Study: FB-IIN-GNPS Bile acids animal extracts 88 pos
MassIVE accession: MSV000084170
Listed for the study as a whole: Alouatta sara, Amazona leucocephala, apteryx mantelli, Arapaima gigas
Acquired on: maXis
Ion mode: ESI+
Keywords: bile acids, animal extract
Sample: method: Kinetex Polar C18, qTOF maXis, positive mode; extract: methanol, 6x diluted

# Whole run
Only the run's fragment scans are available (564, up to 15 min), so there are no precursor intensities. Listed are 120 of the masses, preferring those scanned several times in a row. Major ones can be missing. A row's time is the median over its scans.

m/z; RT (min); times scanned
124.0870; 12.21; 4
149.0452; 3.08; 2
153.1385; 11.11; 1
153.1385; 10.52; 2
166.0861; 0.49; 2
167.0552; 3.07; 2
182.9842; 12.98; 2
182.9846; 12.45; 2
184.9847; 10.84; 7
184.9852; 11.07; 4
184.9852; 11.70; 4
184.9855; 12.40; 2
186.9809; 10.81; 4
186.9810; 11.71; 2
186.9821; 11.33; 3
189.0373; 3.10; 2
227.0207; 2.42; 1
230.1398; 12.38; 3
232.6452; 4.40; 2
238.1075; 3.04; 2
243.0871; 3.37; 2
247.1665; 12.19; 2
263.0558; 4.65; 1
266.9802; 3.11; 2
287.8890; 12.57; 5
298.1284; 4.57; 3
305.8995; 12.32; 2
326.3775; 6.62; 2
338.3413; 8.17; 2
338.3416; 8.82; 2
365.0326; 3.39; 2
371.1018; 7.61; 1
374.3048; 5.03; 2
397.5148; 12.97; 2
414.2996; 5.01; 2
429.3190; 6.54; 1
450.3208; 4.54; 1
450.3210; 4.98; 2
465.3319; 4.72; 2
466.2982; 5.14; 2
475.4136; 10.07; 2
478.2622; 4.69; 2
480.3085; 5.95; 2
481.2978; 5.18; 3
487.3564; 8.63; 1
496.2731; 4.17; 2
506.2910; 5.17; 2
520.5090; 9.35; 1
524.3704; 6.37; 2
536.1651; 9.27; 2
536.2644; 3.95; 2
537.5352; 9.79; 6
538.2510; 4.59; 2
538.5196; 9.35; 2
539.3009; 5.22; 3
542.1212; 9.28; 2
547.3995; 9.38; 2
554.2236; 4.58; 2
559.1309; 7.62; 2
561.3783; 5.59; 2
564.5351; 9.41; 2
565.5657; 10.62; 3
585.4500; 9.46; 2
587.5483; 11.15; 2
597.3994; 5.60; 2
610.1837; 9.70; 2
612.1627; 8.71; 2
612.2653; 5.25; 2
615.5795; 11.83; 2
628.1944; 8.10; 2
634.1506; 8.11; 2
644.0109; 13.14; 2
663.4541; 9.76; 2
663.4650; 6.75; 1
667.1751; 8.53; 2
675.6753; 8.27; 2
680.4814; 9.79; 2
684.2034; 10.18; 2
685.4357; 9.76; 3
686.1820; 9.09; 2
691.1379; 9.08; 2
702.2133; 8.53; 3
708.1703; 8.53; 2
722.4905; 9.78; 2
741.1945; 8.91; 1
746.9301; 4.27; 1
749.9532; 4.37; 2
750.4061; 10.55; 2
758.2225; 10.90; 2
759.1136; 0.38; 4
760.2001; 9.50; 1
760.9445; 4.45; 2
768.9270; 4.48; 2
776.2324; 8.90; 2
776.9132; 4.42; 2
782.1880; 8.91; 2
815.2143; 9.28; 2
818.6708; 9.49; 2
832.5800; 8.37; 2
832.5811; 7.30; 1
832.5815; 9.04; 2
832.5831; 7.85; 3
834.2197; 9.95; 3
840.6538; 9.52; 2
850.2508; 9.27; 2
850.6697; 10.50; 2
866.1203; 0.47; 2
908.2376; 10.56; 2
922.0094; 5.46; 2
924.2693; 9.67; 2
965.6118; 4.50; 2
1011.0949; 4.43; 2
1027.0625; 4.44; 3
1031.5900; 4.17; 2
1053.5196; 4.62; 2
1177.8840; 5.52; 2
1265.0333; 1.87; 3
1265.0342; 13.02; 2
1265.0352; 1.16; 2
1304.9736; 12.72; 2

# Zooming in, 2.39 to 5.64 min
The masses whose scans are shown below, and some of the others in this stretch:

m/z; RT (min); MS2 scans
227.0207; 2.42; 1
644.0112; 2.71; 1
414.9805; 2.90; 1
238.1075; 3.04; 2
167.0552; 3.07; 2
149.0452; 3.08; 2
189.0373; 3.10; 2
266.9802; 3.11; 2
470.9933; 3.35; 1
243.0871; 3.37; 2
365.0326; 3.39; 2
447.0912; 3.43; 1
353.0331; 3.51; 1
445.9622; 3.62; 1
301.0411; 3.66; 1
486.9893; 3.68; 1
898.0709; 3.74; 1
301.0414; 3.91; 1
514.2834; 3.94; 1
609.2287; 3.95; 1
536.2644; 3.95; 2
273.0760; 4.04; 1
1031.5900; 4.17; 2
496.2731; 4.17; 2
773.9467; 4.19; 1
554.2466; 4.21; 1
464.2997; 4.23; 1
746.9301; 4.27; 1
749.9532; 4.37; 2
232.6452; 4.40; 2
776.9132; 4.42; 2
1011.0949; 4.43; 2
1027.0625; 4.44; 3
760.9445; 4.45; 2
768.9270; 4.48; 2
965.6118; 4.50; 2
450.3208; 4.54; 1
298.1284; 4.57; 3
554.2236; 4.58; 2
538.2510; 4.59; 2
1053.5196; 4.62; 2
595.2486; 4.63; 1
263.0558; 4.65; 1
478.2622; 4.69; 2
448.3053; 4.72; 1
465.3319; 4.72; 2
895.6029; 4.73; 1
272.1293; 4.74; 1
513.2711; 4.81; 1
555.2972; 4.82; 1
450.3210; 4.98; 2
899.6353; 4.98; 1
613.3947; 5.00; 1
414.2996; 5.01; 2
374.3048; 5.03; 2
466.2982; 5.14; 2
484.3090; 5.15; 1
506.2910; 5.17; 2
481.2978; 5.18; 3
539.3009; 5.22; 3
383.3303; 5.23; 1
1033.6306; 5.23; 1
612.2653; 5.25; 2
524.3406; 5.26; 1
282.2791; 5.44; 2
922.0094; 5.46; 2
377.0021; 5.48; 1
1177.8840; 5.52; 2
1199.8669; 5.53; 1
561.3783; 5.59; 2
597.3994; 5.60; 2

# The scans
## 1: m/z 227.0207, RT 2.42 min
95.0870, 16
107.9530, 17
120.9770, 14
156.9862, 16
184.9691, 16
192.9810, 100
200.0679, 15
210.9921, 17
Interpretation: Likely inorganic or metal-containing ion.

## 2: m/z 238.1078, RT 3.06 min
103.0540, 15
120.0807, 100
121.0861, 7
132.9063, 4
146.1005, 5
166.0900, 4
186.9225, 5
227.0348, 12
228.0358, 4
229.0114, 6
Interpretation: Small ions: 120.0807 C8H10N+, 103.0540 C8H7+. Commonly read as 120.0807 (phenylalanine immonium), though other structures fit. Candidate ion formulas, none certain: C12H16NO4+ 0.25. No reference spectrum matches.

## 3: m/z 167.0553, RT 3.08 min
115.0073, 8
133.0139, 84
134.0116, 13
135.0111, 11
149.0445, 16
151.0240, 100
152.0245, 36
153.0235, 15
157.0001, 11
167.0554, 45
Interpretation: Precursor loses H2O to 149.0445. Small ions: 149.0445 C5H9O5+. No confident formula. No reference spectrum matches.

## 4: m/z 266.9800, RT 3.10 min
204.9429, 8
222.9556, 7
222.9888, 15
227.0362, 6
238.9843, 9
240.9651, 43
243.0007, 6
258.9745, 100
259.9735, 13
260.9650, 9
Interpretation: Likely inorganic or metal-containing ion.

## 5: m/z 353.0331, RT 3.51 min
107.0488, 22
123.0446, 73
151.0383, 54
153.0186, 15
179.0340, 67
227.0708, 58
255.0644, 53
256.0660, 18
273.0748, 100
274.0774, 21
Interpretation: Likely formula C15H12O8S ([M+H]+, ion C15H13O8S+). Class: Isoflavonoids.
Assigned peaks:
- 107.0488: C7H7O+
- 123.0446: C7H7O2+
- 151.0383: C8H7O3+
- 153.0186: C7H5O4+
- 179.0340: C9H7O4+ (C6H6O4S lost)
- 227.0708: C14H11O3+ (CH2O5S lost)
- 255.0644: C15H11O4+ (H2O4S lost)
- 273.0748: C15H13O5+ (SO3 lost)

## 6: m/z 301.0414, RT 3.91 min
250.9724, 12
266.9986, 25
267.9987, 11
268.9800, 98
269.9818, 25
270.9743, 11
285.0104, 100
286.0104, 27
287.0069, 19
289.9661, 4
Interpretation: Likely siloxane background ion.

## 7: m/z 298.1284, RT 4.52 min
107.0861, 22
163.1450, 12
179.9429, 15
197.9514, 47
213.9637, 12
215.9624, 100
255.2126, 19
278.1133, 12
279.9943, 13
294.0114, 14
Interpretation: No confident formula. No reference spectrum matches.

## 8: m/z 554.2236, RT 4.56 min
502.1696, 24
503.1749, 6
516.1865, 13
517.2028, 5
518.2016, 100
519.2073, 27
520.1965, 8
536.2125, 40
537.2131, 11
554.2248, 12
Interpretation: Precursor loses H2O to 536.2125, 2 H2O to 518.2016. No confident formula. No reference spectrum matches.

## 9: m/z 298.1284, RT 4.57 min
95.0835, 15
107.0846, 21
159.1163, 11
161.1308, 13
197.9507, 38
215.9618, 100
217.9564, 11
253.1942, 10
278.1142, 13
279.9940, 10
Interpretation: No confident formula. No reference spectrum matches.

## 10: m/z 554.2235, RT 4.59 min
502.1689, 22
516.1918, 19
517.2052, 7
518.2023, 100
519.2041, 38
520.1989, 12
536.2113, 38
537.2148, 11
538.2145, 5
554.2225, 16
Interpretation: Precursor loses H2O to 536.2113, 2 H2O to 518.2023. No confident formula. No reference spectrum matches.

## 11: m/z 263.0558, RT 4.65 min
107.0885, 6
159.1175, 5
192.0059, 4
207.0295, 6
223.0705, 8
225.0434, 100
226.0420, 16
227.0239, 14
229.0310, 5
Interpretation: Likely siloxane background ion.

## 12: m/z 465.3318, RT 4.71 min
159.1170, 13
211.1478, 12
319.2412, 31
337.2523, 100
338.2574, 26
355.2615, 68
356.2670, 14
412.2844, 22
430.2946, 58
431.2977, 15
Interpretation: Composition C26H45N2O5+; not identified further. Class: Steroids and steroid derivatives.
Assigned peaks:
- 159.1170: C12H15+
- 211.1478: C16H19+
- 319.2412: C24H31+
- 337.2523: C24H33O+
- 355.2615: C24H35O2+
- 412.2844: C26H38NO3+ (2 H2O + NH3 lost)
- 430.2946: C26H40NO4+ (H2O + NH3 lost)

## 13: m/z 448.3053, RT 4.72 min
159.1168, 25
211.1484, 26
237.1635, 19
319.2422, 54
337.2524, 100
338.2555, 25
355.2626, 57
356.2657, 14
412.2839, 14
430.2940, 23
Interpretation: Composition C26H42NO5+; not identified further. Class: Steroids and steroid derivatives.
Assigned peaks:
- 159.1168: C12H15+
- 211.1484: C16H19+
- 237.1635: C18H21+
- 319.2422: C24H31+
- 337.2524: C24H33O+
- 355.2626: C24H35O2+ (C2H7NO3 lost)
- 412.2839: C26H38NO3+ (2 H2O lost)
- 430.2940: C26H40NO4+ (H2O lost)

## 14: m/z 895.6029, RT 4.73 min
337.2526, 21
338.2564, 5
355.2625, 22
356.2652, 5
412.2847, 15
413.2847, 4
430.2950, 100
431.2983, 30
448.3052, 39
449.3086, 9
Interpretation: Composition C52H83N2O10+; not identified further. Class: Steroids and steroid derivatives.
Assigned peaks:
- 337.2526: C24H33O+
- 355.2625: C24H35O2+
- 412.2847: C26H38NO3+
- 430.2950: C26H40NO4+
- 448.3052: C26H42NO5+

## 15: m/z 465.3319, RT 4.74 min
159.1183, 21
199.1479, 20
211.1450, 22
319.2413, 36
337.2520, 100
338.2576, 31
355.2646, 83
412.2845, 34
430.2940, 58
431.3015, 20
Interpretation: Tentatively 7-oxo-glycolithocholate, CC(CCC(=O)NCC(=O)O)C1CCC2C3C(=O)CC4CC(O)CCC4(C)C3CCC12C (C26H41NO5, [M+NH4]+). Class: Steroids and steroid derivatives.
Chance of each structure for C26H41NO5 [M+NH4]+:
- 7-oxo-glycolithocholate, CC(CCC(=O)NCC(=O)O)C1CCC2C3C(=O)CC4CC(O)CCC4(C)C3CCC12C: 0.54
- other: 0.46
Assigned peaks:
- 199.1479: C15H19+
- 319.2413: C24H31+
- 337.2520: C24H33O+
- 412.2845: C26H38NO3+ (2 H2O + NH3 lost)
- 430.2940: C26H40NO4+ (H2O + NH3 lost)
- 431.3015: C26H41NO4+•

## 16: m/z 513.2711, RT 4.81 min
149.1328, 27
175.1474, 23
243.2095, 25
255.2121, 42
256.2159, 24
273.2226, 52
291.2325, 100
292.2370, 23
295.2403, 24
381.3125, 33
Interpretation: Small ions: 149.1328 C11H17+. No confident formula. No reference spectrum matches.

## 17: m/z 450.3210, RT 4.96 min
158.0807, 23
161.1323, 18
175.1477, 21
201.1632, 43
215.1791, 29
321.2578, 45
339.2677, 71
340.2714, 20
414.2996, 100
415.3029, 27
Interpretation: Composition C26H44NO5+; not identified further. Class: Steroids and steroid derivatives. May be an in-source fragment.
Assigned peaks:
- 158.0807: C7H12NO3+
- 161.1323: C12H17+
- 175.1477: C13H19+
- 201.1632: C15H21+
- 215.1791: C16H23+
- 321.2578: C24H33+
- 339.2677: C24H35O+
- 414.2996: C26H40NO3+ (2 H2O lost)

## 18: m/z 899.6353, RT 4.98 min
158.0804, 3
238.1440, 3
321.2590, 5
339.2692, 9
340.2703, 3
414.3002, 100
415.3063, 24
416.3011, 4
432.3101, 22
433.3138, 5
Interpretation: Composition C52H87N2O10+; not identified further. Class: Steroids and steroid derivatives.
Assigned peaks:
- 414.3002: C26H40NO3+
- 416.3011: C22H42NO6+
- 432.3101: C26H42NO4+

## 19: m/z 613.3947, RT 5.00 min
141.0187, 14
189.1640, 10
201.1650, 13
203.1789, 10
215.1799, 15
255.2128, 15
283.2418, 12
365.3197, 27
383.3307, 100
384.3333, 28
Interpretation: Likely formula C33H56O10 ([M+H]+, ion C33H57O10+). Class: Steroids and steroid derivatives.
Assigned peaks:
- 141.0187: C6H5O4+
- 189.1640: C14H21+
- 203.1789: C15H23+
- 215.1799: C16H23+
- 283.2418: C21H31+
- 383.3307: C27H43O+

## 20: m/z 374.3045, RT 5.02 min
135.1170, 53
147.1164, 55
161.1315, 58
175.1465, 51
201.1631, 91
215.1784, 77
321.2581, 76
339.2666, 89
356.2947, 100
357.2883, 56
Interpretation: Tentative composition C24H40NO2+.
Chance of each structure:
- CC(CCC(N)=O)C1CCC2C3CC=C4CC(O)CCC4(C)C3CCC12C as [M+H]+: 0.18
- CC(CCC(N)=O)C1CCC2C3C(O)CC4CC(O)CCC4(C)C3CCC12C as [M+H-H2O]+: 0.05
- CC(CCC(N)=O)C1CCC2C3CC(O)C4CC(O)CCC4(C)C3CCC12C as [M+H-H2O]+ (in silico): 0.04
- other: 0.73
Assigned peaks:
- 135.1170: C10H15+
- 147.1164: C11H15+
- 161.1315: C12H17+
- 201.1631: C15H21+ (C9H19NO2 lost)
- 215.1784: C16H23+ (C8H17NO2 lost)
- 321.2581: C24H33+ (2 H2O + NH3 lost)
- 339.2666: C24H35O+ (H2O + NH3 lost)
- 356.2947: C24H38NO+ (H2O lost)

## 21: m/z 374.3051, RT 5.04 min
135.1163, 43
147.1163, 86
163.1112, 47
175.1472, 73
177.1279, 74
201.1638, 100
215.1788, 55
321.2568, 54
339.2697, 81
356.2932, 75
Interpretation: Tentative composition C24H40NO2+.
Chance of each structure:
- CC(CCC(N)=O)C1CCC2C3CC=C4CC(O)CCC4(C)C3CCC12C as [M+H]+: 0.18
- CC(CCC(N)=O)C1CCC2C3C(O)CC4CC(O)CCC4(C)C3CCC12C as [M+H-H2O]+: 0.05
- CC(CCC(N)=O)C1CCC2C3CC(O)C4CC(O)CCC4(C)C3CCC12C as [M+H-H2O]+ (in silico): 0.04
- other: 0.73
Assigned peaks:
- 135.1163: C10H15+
- 147.1163: C11H15+
- 163.1112: C11H15O+
- 175.1472: C13H19+ (C11H21NO2 lost)
- 177.1279: C12H17O+ (C12H23NO lost)
- 201.1638: C15H21+ (C9H19NO2 lost)
- 215.1788: C16H23+ (C8H17NO2 lost)
- 321.2568: C24H33+ (2 H2O + NH3 lost)
- 356.2932: C24H38NO+ (H2O lost)

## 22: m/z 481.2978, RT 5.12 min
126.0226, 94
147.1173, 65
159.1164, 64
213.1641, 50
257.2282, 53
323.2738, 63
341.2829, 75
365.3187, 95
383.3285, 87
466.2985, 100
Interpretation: Likely formula C27H48O7S ([M+H-2H2O]+, ion C27H45O5S+). Class: Steroids and steroid derivatives. This scan alone may not settle the call.
Assigned peaks:
- 147.1173: C11H15+
- 159.1164: C12H15+
- 213.1641: C16H21+
- 323.2738: C24H35+
- 341.2829: C24H37O+ (C3H8O4S lost)

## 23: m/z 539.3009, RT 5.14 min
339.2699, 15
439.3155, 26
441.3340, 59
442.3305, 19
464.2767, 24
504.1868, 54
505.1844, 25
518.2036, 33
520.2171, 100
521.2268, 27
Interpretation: Tentative composition C27H48NaO7S+.

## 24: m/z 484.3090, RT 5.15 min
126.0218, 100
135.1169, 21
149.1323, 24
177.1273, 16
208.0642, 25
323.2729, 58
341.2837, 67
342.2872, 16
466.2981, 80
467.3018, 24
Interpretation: [M+H]+, C26H45NO5S, CC(CCC(=O)NCCS(=O)(=O)O)C1CCC2C3CCC4CC(O)CCC4(C)C3CCC12C, Taurolithocholic acid [level 2]. (Steroids and steroid derivatives).
Assigned peaks:
- 126.0218: C2H8NO3S+
- 135.1169: C10H15+
- 149.1323: C11H17+
- 177.1273: C12H17O+
- 208.0642: C7H14NO4S+
- 323.2729: C24H35+
- 341.2837: C24H37O+
- 466.2981: C26H44NO4S+ (H2O lost)

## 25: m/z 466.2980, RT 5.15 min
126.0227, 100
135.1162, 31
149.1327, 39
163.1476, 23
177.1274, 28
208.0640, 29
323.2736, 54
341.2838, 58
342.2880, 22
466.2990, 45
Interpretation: Elutes with scan 24, and together they fit one molecule, C26H45NO5S, as [M+H]+ there and [M+H-H2O]+ here. That would make the ion C26H44NO4S+.
Assigned peaks:
- 126.0227: C2H8NO3S+
- 135.1162: C10H15+
- 149.1327: C11H17+
- 163.1476: C12H19+
- 177.1274: C12H17O+
- 208.0640: C7H14NO4S+
- 323.2736: C24H35+
- 341.2838: C24H37O+ (C2H7NO3S lost)
- 466.2990: precursor

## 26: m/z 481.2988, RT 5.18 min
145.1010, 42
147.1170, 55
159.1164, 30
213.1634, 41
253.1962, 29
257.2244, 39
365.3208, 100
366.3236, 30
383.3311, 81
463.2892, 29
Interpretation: Likely formula C27H48O7S ([M+H-2H2O]+, ion C27H45O5S+). Class: Steroids and steroid derivatives.
Chance of each structure for C27H48O7S [M+H-2H2O]+:
- CC(CCCC(C)C1CCC2C3C(O)CC4CC(O)CCC4(C)C3CC(O)C12C)COS(=O)(=O)O (in silico): 0.10
- other: 0.90
Assigned peaks:
- 145.1010: C11H13+
- 147.1170: C11H15+
- 159.1164: C12H15+
- 213.1634: C16H21+
- 383.3311: C27H43O+ (H2O4S lost)

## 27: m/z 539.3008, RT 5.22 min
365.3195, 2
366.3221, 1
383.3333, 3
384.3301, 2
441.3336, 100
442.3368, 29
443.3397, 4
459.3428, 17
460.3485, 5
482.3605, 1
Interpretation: Likely formula C27H48O7S ([M+Na]+, ion C27H48NaO7S+). Class: Steroids and steroid derivatives.
Assigned peaks:
- 441.3336: C27H46NaO3+ (H2O4S lost)
- 459.3428: C27H48NaO4+ (SO3 lost)

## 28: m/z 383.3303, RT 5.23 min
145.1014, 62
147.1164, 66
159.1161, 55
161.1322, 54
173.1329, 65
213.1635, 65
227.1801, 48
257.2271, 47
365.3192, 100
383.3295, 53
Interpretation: Composition C27H43O+; not identified further. Class: Steroids and steroid derivatives. May be an in-source fragment.
Assigned peaks:
- 145.1014: C11H13+
- 147.1164: C11H15+
- 159.1161: C12H15+
- 161.1322: C12H17+
- 173.1329: C13H17+
- 213.1635: C16H21+ (C11H22O lost)
- 227.1801: C17H23+ (C10H20O lost)
- 365.3192: C27H41+ (H2O lost)
- 383.3295: precursor

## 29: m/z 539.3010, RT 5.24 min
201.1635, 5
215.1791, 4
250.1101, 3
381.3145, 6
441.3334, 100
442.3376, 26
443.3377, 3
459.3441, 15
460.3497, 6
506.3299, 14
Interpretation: Likely formula C27H48O7S ([M+Na]+, ion C27H48NaO7S+). Class: Steroids and steroid derivatives.
Assigned peaks:
- 201.1635: C15H21+
- 441.3334: C27H46NaO3+ (H2O4S lost)
- 459.3441: C27H48NaO4+ (SO3 lost)

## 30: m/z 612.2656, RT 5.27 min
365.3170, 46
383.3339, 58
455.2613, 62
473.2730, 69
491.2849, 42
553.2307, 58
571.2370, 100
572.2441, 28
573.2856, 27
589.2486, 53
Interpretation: No confident formula. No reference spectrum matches.

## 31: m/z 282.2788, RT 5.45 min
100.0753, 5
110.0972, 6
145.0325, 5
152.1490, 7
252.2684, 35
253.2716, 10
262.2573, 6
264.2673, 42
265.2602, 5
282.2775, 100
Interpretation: Composition C18H36NO+; not identified further.
Assigned peaks:
- 100.0753: C5H10NO+ (C13H26 lost)
- 110.0972: C7H12N+ (C11H24O lost)
- 252.2684: C17H34N+ (CH2O lost)
- 264.2673: C18H34N+ (H2O lost)
- 282.2775: precursor

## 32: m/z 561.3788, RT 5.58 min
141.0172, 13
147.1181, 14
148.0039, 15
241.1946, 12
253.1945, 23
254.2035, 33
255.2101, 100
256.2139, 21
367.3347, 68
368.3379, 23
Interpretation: Tentative composition C33H53O7+.
Chance of each structure for C33H52O7 [M+H]+:
- Vitamin D3 glucosiduronate, C=C1CCC(OC2OC(C(=O)O)C(O)C(O)C2O)CC1=CC=C1CCCC2(C)C1CCC2C(C)CCCC(C)C: 0.35
- other: 0.65
Assigned peaks:
- 141.0172: C6H5O4+
- 241.1946: C18H25+
- 253.1945: C19H25+
- 254.2035: C19H26+•
- 255.2101: C19H27+
- 367.3347: C27H43+ (C6H10O7 lost)

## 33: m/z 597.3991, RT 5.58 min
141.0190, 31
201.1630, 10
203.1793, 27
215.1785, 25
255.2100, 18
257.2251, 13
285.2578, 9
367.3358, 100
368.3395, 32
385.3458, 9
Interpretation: Likely formula C33H56O9 ([M+H]+, ion C33H57O9+). Class: Steroids and steroid derivatives.
Assigned peaks:
- 141.0190: C6H5O4+
- 201.1630: C15H21+
- 203.1793: C15H23+
- 215.1785: C16H23+
- 255.2100: C19H27+
- 257.2251: C19H29+
- 285.2578: C21H33+
- 367.3358: C27H43+
- 385.3458: C27H45O+

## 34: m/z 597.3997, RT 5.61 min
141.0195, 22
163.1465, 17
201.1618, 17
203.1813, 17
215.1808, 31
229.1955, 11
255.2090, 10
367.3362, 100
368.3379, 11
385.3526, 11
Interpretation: No confident formula. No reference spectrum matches.

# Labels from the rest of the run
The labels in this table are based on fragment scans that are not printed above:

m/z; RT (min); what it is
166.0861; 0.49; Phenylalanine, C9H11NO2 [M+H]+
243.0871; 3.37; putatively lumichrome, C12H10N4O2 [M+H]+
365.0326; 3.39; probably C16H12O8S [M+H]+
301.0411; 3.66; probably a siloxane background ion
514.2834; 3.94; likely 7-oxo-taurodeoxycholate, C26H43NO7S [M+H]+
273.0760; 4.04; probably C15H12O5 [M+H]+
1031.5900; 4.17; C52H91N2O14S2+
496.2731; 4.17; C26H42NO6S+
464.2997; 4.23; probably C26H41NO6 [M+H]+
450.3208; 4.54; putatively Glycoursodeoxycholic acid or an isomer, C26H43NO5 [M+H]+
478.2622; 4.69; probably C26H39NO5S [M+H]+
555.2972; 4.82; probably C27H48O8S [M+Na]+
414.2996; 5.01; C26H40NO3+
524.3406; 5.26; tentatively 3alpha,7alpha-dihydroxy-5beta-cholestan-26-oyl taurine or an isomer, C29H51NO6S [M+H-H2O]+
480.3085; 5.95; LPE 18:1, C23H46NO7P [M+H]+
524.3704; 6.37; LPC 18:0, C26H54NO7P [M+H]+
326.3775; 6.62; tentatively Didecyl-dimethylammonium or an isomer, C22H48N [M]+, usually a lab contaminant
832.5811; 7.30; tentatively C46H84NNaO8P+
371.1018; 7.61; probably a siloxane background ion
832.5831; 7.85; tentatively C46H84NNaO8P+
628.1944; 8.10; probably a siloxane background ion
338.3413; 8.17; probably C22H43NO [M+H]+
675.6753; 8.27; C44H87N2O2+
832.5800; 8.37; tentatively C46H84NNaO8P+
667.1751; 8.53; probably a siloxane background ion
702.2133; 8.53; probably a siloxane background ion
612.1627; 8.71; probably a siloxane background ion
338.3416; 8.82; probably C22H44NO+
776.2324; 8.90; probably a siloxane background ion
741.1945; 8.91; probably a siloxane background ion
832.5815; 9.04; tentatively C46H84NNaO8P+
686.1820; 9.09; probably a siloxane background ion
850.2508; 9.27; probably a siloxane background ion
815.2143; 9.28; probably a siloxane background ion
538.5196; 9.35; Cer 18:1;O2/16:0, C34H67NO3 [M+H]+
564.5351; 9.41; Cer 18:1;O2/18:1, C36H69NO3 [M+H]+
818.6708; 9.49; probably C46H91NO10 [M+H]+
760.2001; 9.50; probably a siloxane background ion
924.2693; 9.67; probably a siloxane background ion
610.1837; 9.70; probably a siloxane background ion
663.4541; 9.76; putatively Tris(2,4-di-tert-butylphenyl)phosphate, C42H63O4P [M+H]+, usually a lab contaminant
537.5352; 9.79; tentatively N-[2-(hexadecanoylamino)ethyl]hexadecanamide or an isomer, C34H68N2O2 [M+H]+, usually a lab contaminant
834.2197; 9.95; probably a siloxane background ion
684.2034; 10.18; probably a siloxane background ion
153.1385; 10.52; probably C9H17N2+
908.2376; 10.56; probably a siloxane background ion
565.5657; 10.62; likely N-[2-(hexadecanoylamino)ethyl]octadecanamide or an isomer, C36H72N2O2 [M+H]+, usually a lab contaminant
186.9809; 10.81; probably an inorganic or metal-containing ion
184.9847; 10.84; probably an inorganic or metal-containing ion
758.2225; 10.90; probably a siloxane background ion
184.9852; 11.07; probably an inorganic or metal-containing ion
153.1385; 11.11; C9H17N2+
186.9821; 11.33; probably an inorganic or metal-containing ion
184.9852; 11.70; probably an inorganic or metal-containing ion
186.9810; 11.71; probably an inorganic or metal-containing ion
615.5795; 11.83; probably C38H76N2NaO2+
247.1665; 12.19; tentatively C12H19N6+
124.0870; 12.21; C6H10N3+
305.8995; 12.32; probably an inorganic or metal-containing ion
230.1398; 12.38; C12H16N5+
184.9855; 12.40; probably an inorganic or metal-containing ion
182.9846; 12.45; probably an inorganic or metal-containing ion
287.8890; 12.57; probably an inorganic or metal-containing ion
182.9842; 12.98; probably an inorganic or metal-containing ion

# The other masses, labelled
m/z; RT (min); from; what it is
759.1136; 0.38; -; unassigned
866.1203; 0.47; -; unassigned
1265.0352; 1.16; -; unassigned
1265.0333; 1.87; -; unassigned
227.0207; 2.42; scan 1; probably an inorganic or metal-containing ion
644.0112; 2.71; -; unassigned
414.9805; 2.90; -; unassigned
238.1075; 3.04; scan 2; unassigned
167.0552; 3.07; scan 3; unassigned
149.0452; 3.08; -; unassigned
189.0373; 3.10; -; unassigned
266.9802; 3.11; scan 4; probably an inorganic or metal-containing ion
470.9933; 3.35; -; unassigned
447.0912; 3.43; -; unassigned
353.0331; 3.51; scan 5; probably C15H12O8S [M+H]+
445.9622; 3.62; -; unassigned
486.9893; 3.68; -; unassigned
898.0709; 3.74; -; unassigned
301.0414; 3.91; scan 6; probably a siloxane background ion
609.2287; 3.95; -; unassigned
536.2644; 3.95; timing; probably [M+Na]+ of the molecule that gives 514.2834 (likely 7-oxo-taurodeoxycholate)
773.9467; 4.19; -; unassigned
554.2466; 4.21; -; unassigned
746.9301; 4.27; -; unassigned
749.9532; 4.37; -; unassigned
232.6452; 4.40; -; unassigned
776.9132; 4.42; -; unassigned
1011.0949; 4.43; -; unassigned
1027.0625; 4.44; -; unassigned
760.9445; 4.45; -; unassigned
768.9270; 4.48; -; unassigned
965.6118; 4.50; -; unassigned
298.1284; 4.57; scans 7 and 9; unassigned
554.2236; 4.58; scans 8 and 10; unassigned
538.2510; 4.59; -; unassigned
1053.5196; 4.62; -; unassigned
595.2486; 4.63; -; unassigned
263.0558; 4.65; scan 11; probably a siloxane background ion
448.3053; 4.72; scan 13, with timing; probably [M+H]+ of the molecule that gives 465.3319 (tentatively 7-oxo-glycolithocholate)
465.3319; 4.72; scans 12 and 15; tentatively 7-oxo-glycolithocholate, C26H41NO5 [M+NH4]+
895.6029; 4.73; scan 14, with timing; probably [2M+H]+ of the molecule that gives 465.3319 (tentatively 7-oxo-glycolithocholate)
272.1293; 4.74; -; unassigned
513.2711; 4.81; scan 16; unassigned
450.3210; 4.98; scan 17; C26H44NO5+
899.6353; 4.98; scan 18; C52H87N2O10+
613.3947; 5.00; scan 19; probably C33H56O10 [M+H]+
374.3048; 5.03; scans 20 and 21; tentatively C24H40NO2+
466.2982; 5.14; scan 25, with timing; probably [M+H-H2O]+ of the molecule that gives 484.3090 (putatively Taurolithocholic acid)
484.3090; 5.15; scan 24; putatively Taurolithocholic acid, C26H45NO5S [M+H]+
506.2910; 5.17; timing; probably [M+Na]+ of the molecule that gives 484.3090 (putatively Taurolithocholic acid)
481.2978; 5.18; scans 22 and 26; probably C27H48O7S [M+H-2H2O]+
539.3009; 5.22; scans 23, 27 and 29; probably C27H48O7S [M+Na]+
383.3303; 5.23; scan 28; C27H43O+
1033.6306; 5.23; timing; probably [2M+H]+ of the molecule that gives 481.2978 (C27H48O7S)
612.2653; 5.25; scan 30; unassigned
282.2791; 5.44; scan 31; C18H36NO+
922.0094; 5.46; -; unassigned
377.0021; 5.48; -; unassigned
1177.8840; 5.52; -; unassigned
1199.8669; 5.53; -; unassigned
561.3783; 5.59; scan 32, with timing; probably [M+H-2H2O]+ of the molecule that gives 597.3994 (C33H56O9)
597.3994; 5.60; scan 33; probably C33H56O9 [M+H]+
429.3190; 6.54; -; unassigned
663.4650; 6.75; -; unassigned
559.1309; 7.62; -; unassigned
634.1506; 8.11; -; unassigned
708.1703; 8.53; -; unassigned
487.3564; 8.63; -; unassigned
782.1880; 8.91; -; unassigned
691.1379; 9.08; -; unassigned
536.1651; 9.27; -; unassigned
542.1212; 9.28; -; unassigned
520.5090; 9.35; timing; probably [M+H-H2O]+ of the molecule that gives 538.5196 (Cer 18:1;O2/16:0)
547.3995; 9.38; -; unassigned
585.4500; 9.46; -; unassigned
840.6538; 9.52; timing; probably [M+Na]+ of the molecule that gives 818.6708 (C46H91NO10)
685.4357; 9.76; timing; probably [M+Na]+ of the molecule that gives 663.4541 (putatively Tris(2,4-di-tert-butylphenyl)phosphate), usually a lab contaminant
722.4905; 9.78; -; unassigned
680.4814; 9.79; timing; probably [M+NH4]+ of the molecule that gives 663.4541 (putatively Tris(2,4-di-tert-butylphenyl)phosphate), usually a lab contaminant
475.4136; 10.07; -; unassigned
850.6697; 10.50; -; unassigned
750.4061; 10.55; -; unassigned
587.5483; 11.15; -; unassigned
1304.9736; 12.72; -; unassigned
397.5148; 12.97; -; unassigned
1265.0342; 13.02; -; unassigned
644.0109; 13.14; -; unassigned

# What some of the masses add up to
- At 3.94 min, 2 masses probably come from one molecule, likely 7-oxo-taurodeoxycholate (C26H43NO7S): 514.2834 [M+H]+ and 536.2644 [M+Na]+.
- At 4.72 min, 3 masses probably come from one molecule, tentatively 7-oxo-glycolithocholate (C26H41NO5): 465.3319 [M+NH4]+, 448.3053 [M+H]+ and 895.6029 [2M+H]+.
- At 5.15 min, 3 masses probably come from one molecule, putatively Taurolithocholic acid (C26H45NO5S): 484.3090 [M+H]+, 506.2910 [M+Na]+ and 466.2982 [M+H-H2O]+.
- At 5.18 min, 2 masses probably come from one molecule, C27H48O7S: 481.2978 [M+H-2H2O]+ and 1033.6306 [2M+H]+.
- At 5.60 min, 2 masses probably come from one molecule, C33H56O9: 597.3994 [M+H]+ and 561.3783 [M+H-2H2O]+.
- At 9.35 min, 2 masses probably come from one molecule, Cer 18:1;O2/16:0 (C34H67NO3): 538.5196 [M+H]+ and 520.5090 [M+H-H2O]+.
- At 9.49 min, 2 masses probably come from one molecule, C46H91NO10: 818.6708 [M+H]+ and 840.6538 [M+Na]+.
- At 9.76 min, 3 masses probably come from one molecule, putatively Tris(2,4-di-tert-butylphenyl)phosphate (C42H63O4P), usually a lab contaminant: 663.4541 [M+H]+, 685.4357 [M+Na]+ and 680.4814 [M+NH4]+.